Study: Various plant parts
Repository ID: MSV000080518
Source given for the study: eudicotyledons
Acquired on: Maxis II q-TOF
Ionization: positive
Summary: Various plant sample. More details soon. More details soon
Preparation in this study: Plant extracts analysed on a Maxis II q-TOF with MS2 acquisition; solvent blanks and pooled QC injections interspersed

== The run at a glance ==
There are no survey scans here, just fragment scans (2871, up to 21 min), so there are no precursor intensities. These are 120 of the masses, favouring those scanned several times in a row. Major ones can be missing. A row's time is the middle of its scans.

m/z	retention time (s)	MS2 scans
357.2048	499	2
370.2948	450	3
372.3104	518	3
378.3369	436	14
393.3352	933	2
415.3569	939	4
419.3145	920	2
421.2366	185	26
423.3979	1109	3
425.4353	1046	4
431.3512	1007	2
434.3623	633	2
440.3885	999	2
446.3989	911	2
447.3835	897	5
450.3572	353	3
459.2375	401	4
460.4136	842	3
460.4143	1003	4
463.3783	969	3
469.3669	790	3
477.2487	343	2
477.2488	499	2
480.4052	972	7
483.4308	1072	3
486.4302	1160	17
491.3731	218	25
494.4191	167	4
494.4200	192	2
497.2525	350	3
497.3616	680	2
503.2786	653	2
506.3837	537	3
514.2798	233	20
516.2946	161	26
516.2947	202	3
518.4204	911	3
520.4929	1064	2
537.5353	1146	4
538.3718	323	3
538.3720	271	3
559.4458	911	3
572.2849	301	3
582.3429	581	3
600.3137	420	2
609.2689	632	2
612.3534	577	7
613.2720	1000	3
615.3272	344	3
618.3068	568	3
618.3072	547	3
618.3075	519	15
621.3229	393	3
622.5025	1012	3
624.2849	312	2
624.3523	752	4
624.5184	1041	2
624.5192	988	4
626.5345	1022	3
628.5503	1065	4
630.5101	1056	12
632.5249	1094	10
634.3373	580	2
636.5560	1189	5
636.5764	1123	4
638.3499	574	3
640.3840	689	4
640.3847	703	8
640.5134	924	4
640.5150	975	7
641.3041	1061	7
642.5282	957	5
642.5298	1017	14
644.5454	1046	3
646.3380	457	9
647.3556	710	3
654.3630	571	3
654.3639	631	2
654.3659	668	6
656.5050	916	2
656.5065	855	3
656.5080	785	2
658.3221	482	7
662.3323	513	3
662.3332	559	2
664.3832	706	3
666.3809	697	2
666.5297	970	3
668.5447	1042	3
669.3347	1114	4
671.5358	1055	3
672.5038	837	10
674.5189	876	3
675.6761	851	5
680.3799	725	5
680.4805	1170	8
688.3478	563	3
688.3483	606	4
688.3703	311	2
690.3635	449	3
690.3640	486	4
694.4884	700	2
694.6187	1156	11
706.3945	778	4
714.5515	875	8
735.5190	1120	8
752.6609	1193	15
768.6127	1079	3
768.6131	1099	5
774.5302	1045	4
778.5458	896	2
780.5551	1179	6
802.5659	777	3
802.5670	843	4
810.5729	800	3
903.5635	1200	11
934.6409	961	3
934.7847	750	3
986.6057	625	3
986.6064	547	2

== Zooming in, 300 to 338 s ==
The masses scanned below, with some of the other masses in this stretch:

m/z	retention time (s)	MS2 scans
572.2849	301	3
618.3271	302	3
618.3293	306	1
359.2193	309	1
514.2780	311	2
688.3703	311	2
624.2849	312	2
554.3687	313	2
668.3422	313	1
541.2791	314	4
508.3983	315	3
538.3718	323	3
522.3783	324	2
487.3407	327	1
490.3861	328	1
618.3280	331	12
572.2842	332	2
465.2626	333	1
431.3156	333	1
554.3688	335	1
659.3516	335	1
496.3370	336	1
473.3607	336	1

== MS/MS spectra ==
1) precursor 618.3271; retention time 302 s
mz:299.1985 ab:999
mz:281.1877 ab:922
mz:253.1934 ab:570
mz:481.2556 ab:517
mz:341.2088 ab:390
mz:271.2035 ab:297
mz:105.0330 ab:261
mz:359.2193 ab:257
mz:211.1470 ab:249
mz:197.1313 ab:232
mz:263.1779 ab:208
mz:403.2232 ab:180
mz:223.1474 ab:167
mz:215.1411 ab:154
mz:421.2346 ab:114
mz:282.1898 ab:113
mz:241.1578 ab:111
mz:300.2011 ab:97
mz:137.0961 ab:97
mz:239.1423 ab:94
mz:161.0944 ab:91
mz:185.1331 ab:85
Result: Likely formula C33H44O10 ([M+NH4]+, ion C33H48NO10+).
Assigned peaks:
481.2556 C29H37O6+
421.2346 C27H33O4+
359.2193 C22H31O4+
341.2088 C22H29O3+
299.1985 C20H27O2+
281.1877 C20H25O+
271.2035 C19H27O+
263.1779 C20H23+
253.1934 C19H25+
241.1578 C17H21O+
239.1423 C17H19O+
223.1474 C17H19+
215.1411 C15H19O+
211.1470 C16H19+
197.1313 C15H17+
137.0961 C9H13O+
105.0330 C7H5O+

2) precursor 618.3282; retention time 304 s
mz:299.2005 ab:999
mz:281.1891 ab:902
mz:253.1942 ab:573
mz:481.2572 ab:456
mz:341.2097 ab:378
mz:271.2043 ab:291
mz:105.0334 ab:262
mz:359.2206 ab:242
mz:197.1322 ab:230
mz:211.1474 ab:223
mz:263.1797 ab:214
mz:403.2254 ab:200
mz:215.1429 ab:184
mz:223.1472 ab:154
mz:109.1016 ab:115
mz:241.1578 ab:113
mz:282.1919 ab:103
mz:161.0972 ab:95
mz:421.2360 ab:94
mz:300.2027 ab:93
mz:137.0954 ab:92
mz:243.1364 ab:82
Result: Likely formula C33H44O10 ([M+NH4]+, ion C33H48NO10+).
Assigned peaks:
481.2572 C29H37O6+
421.2360 C27H33O4+
359.2206 C22H31O4+
341.2097 C22H29O3+
299.2005 C20H27O2+
281.1891 C20H25O+
271.2043 C19H27O+
263.1797 C20H23+
253.1942 C19H25+
243.1364 C16H19O2+
241.1578 C17H21O+
223.1472 C17H19+
215.1429 C15H19O+
211.1474 C16H19+
197.1322 C15H17+
137.0954 C9H13O+
109.1016 C8H13+
105.0334 C7H5O+

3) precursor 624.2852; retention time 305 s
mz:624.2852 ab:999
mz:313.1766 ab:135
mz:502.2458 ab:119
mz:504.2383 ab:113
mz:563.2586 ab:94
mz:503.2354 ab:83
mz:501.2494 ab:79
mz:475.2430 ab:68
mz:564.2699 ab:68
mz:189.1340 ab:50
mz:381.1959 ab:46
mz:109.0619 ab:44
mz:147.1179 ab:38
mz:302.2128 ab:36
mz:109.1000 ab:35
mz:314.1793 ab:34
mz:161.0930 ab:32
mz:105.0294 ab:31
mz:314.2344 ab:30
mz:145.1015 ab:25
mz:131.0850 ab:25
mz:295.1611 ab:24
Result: Small ions: 145.1015 C11H13+, 131.0850 C10H11+, 109.1000 C8H13+.

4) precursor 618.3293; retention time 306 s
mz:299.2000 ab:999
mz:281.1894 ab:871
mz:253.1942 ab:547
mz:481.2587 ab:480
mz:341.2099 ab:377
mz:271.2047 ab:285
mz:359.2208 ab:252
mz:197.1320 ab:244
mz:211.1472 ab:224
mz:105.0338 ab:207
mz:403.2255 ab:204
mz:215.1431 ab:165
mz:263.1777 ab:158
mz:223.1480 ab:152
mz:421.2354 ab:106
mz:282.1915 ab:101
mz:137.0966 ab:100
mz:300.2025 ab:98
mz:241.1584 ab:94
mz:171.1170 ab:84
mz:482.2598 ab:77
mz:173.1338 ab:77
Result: Likely formula C33H44O10 ([M+NH4]+, ion C33H48NO10+).
Assigned peaks:
481.2587 C29H37O6+
421.2354 C27H33O4+
359.2208 C22H31O4+
341.2099 C22H29O3+
299.2000 C20H27O2+
281.1894 C20H25O+
271.2047 C19H27O+
263.1777 C20H23+
253.1942 C19H25+
241.1584 C17H21O+
223.1480 C17H19+
215.1431 C15H19O+
211.1472 C16H19+
197.1320 C15H17+
171.1170 C13H15+
137.0966 C9H13O+
105.0338 C7H5O+

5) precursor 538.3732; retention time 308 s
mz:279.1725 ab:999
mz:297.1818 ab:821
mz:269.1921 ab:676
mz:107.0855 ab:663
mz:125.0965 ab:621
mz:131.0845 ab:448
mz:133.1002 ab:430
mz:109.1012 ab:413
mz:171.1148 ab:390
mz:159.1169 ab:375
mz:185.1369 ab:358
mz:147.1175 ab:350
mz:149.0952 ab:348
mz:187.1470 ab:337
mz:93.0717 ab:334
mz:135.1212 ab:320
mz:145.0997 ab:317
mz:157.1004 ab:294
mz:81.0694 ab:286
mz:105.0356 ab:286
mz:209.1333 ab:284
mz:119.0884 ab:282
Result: Small ions: 159.1169 C12H15+, 157.1004 C12H13+, 131.0845 C10H11+, 125.0965 C8H13O+, 109.1012 C8H13+, 107.0855 C8H11+, 81.0694 C6H9+.

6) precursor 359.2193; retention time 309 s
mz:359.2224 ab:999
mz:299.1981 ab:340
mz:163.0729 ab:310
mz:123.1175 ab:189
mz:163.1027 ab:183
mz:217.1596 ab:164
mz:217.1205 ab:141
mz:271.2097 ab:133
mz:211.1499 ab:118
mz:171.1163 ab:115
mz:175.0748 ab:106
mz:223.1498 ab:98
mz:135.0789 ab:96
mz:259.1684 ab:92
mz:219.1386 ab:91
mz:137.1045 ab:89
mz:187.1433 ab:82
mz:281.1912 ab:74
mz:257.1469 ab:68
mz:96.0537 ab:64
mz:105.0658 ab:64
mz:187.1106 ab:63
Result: Mass differences fit C2H4O2 to 299.1981. Small ions: 171.1163 C13H15+.

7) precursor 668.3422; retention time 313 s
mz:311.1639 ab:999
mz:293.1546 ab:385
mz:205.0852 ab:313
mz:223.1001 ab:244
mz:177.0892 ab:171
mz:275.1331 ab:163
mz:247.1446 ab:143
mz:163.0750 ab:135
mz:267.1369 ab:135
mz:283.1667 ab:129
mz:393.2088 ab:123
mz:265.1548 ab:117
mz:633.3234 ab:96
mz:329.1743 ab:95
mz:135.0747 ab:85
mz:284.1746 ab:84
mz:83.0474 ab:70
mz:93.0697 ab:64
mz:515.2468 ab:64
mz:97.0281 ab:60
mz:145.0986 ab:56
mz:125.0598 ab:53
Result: Small ions: 125.0598 C7H9O2+, 93.0697 C7H9+.

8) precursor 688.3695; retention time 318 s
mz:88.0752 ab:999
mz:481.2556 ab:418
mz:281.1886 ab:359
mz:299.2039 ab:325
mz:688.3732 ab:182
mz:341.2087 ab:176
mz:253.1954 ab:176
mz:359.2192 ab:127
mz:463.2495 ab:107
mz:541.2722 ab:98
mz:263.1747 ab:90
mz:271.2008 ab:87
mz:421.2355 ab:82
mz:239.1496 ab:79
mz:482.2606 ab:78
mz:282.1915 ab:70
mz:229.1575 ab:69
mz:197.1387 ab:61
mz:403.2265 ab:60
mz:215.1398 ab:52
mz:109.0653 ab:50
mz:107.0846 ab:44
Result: Small ions: 109.0653 C7H9O+, 88.0752 C4H10NO+.

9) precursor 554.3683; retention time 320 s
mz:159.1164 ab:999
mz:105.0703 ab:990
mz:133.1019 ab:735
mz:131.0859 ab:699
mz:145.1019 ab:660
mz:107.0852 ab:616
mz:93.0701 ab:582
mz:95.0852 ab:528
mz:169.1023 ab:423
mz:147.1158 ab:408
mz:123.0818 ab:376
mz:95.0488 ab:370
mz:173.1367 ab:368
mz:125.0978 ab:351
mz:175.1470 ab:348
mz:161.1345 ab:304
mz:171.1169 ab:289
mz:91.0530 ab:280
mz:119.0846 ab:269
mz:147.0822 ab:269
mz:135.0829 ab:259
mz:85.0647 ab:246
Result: Ion formula probably C30H52NO8+.
Assigned peaks:
175.1470 C13H19+
171.1169 C13H15+
159.1164 C12H15+
147.1158 C11H15+
131.0859 C10H11+
119.0846 C9H11+
107.0852 C8H11+
105.0703 C8H9+
95.0852 C7H11+
95.0488 C6H7O+
93.0701 C7H9+
91.0530 C7H7+
85.0647 C5H9O+

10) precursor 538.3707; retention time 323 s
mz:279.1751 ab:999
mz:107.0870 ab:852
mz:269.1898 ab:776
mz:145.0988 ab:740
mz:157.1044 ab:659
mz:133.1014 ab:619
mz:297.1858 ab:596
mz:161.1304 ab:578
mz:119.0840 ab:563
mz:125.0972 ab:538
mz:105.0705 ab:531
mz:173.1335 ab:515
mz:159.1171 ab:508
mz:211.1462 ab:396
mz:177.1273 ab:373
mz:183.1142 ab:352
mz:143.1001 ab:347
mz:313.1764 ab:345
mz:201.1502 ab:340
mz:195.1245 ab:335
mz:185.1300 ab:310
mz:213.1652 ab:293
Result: Ion formula probably C30H52NO7+. This scan alone may not settle the call. Much of the strong signal is not assigned to this ion.

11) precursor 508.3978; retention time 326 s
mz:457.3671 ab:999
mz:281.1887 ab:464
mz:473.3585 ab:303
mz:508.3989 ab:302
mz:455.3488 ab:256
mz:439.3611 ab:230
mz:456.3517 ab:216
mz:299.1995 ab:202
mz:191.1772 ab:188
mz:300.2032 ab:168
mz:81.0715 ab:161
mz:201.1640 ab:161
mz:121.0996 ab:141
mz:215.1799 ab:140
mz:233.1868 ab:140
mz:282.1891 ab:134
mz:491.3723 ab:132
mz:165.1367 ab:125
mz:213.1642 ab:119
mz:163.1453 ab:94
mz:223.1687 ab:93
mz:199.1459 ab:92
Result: Ion formula probably C30H54NO5+.

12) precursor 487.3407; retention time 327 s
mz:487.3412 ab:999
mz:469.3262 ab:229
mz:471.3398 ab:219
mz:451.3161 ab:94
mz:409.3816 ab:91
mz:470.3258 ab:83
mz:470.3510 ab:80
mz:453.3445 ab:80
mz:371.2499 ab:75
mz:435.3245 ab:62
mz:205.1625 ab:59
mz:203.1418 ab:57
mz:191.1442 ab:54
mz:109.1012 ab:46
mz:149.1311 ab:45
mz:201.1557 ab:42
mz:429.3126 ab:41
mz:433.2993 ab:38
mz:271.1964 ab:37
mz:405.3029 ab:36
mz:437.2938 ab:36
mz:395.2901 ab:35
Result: Ion formula C30H47O5+; adduct and structure open.

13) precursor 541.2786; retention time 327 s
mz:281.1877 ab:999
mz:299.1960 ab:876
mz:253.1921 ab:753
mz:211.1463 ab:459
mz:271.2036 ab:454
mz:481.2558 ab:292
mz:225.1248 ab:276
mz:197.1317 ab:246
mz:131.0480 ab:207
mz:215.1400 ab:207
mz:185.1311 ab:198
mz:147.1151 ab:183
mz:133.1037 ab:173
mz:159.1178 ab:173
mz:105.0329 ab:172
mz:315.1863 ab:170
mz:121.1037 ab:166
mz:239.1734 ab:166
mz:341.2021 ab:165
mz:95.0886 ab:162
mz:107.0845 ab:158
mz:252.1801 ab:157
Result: Ion formula C31H41O8+; adduct and structure open.

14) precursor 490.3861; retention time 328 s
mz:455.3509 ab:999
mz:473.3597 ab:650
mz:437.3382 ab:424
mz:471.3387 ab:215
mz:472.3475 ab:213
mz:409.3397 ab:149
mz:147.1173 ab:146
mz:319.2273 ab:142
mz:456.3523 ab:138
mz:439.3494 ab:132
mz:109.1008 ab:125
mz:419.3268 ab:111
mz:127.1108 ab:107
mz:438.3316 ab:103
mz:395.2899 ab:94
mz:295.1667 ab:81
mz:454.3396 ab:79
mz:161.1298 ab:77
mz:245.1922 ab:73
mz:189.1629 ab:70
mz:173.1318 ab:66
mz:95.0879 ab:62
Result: Ion formula probably C30H52NO4+.
Assigned peaks:
473.3597 C30H49O4+
455.3509 C30H47O3+
437.3382 C30H45O2+
419.3268 C30H43O+
319.2273 C20H31O3+
189.1629 C14H21+
173.1318 C13H17+
147.1173 C11H15+
127.1108 C8H15O+
109.1008 C8H13+

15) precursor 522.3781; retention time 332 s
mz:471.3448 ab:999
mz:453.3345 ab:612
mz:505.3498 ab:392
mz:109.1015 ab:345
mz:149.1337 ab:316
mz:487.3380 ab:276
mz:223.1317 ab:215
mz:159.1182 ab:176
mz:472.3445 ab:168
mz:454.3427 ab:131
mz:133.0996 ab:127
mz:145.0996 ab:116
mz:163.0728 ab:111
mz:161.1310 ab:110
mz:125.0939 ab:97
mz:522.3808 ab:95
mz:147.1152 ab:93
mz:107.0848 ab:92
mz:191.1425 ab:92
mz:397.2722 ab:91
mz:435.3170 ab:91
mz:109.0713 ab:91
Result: Likely formula C30H48O6 ([M+NH4]+, ion C30H52NO6+).

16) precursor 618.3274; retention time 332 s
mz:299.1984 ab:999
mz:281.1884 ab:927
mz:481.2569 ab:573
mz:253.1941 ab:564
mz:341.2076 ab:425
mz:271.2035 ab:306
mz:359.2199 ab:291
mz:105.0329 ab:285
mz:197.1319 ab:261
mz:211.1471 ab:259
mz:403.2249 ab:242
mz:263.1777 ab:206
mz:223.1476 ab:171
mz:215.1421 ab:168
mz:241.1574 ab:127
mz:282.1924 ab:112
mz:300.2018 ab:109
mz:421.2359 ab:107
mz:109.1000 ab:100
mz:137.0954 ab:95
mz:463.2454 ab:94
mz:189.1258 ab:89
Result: Likely formula C33H44O10 ([M+NH4]+, ion C33H48NO10+).
Assigned peaks:
481.2569 C29H37O6+
421.2359 C27H33O4+
359.2199 C22H31O4+
299.1984 C20H27O2+
281.1884 C20H25O+
271.2035 C19H27O+
263.1777 C20H23+
253.1941 C19H25+
241.1574 C17H21O+
223.1476 C17H19+
215.1421 C15H19O+
211.1471 C16H19+
197.1319 C15H17+
189.1258 C13H17O+
137.0954 C9H13O+
109.1000 C8H13+
105.0329 C7H5O+

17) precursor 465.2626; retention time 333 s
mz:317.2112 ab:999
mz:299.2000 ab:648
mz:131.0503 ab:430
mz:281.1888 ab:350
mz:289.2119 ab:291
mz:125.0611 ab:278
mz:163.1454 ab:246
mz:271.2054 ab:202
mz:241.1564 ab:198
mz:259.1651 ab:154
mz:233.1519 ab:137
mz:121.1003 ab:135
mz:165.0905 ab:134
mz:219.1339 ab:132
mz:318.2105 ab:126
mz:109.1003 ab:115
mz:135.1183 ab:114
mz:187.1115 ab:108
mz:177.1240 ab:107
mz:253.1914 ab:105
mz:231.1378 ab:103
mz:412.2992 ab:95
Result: Likely formula C29H36O5 ([M+H]+, ion C29H37O5+).
Assigned peaks:
317.2112 C20H29O3+
299.2000 C20H27O2+
281.1888 C20H25O+
271.2054 C19H27O+
241.1564 C17H21O+
233.1519 C15H21O2+
231.1378 C15H19O2+
187.1115 C13H15O+
165.0905 C10H13O2+
109.1003 C8H13+

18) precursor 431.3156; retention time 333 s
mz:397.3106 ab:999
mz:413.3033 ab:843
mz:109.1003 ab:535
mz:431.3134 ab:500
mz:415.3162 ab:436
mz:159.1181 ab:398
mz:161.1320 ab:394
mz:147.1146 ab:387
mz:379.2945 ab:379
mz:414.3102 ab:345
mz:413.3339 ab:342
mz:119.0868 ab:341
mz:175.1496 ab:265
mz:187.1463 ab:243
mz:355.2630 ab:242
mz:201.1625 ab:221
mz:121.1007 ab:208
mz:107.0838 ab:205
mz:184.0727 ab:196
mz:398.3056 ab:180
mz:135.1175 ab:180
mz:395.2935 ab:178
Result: Ion formula C27H43O4+; adduct and structure open.

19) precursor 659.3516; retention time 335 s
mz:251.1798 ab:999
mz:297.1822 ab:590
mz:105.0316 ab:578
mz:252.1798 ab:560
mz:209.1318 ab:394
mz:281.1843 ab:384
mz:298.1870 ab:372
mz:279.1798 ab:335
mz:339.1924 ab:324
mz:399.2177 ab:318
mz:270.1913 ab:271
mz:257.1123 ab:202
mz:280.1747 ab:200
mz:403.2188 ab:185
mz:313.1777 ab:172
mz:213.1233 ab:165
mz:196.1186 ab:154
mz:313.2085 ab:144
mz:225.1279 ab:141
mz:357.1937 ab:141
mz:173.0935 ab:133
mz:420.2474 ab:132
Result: Ion formula C35H51N2O10+; adduct and structure open. Another ion of the same compound would help confirm this.
Assigned peaks:
399.2177 C24H31O5+
357.1937 C24H25N2O+
313.1777 C20H25O3+
298.1870 C15H26N2O4+•
297.1822 C20H25O2+
281.1843 C15H25N2O3+
280.1747 C12H26NO6+
279.1798 C13H27O6+
257.1123 C11H17N2O5+
252.1798 C11H26NO5+
251.1798 C19H23+
225.1279 C16H17O+
213.1233 C10H17N2O3+
209.1318 C16H17+
196.1186 C10H16N2O2+•

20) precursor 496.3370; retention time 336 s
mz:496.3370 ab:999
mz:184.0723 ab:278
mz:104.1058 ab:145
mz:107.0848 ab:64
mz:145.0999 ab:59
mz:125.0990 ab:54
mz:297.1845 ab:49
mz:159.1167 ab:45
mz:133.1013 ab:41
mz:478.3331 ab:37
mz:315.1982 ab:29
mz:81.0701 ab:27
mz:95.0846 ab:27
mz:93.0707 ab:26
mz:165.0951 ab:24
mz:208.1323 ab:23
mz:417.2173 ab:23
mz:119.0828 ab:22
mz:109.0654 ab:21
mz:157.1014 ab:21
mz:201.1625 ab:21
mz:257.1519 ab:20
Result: [M+H]+ of LPC 16:0, C24H50NO7P (rule-based lipid annotation).
Assigned peaks:
496.3370 precursor
208.1323 C12H18NO2+
201.1625 C15H21+
184.0723 C5H15NO4P+
159.1167 C12H15+
157.1014 C12H13+
145.0999 C11H13+
109.0654 C7H9O+
107.0848 C8H11+
104.1058 C5H14NO+
95.0846 C7H11+
81.0701 C6H9+

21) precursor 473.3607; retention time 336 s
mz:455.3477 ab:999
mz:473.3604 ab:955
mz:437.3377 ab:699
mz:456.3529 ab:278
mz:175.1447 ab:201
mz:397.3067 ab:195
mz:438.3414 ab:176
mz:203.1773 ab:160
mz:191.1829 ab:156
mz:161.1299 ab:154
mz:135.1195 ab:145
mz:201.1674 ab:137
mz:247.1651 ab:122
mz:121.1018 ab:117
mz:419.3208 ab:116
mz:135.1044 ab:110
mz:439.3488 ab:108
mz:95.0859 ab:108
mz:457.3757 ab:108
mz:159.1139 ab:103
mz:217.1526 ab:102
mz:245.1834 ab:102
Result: Ion formula C30H49O4+; adduct and structure open.

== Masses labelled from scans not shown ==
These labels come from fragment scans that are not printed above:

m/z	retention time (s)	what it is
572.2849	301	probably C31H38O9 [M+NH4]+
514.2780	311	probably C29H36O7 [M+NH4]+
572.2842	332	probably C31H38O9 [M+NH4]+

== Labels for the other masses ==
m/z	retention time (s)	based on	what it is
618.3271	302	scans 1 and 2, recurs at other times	probably C33H44O10 [M+NH4]+ (perhaps background, or a peak's tail)
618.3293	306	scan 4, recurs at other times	probably C33H44O10 [M+NH4]+ (perhaps background, or a peak's tail)
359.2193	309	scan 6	unknown
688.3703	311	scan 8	unknown
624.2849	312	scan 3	unknown
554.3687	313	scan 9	tentatively C30H52NO8+
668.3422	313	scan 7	unknown
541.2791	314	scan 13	probably C31H41O8+
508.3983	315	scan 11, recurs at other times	tentatively C30H54NO5+ (perhaps background, or a peak's tail)
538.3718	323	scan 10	tentatively C30H52NO7+ (the spectrum may be mixed)
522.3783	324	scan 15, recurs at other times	probably C30H48O6 [M+NH4]+ (perhaps background, or a peak's tail)
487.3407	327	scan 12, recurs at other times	probably C30H47O5+ (perhaps background, or a peak's tail)
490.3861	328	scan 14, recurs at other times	tentatively C30H52NO4+ (perhaps background, or a peak's tail)
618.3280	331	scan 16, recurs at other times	probably C33H44O10 [M+NH4]+ (perhaps background, or a peak's tail)
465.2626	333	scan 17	probably C29H36O5 [M+H]+
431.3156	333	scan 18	probably C27H43O4+
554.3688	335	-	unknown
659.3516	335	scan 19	probably C35H51N2O10+
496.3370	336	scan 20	LPC 16:0, C24H50NO7P [M+H]+
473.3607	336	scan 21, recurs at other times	probably C30H49O4+ (perhaps background, or a peak's tail)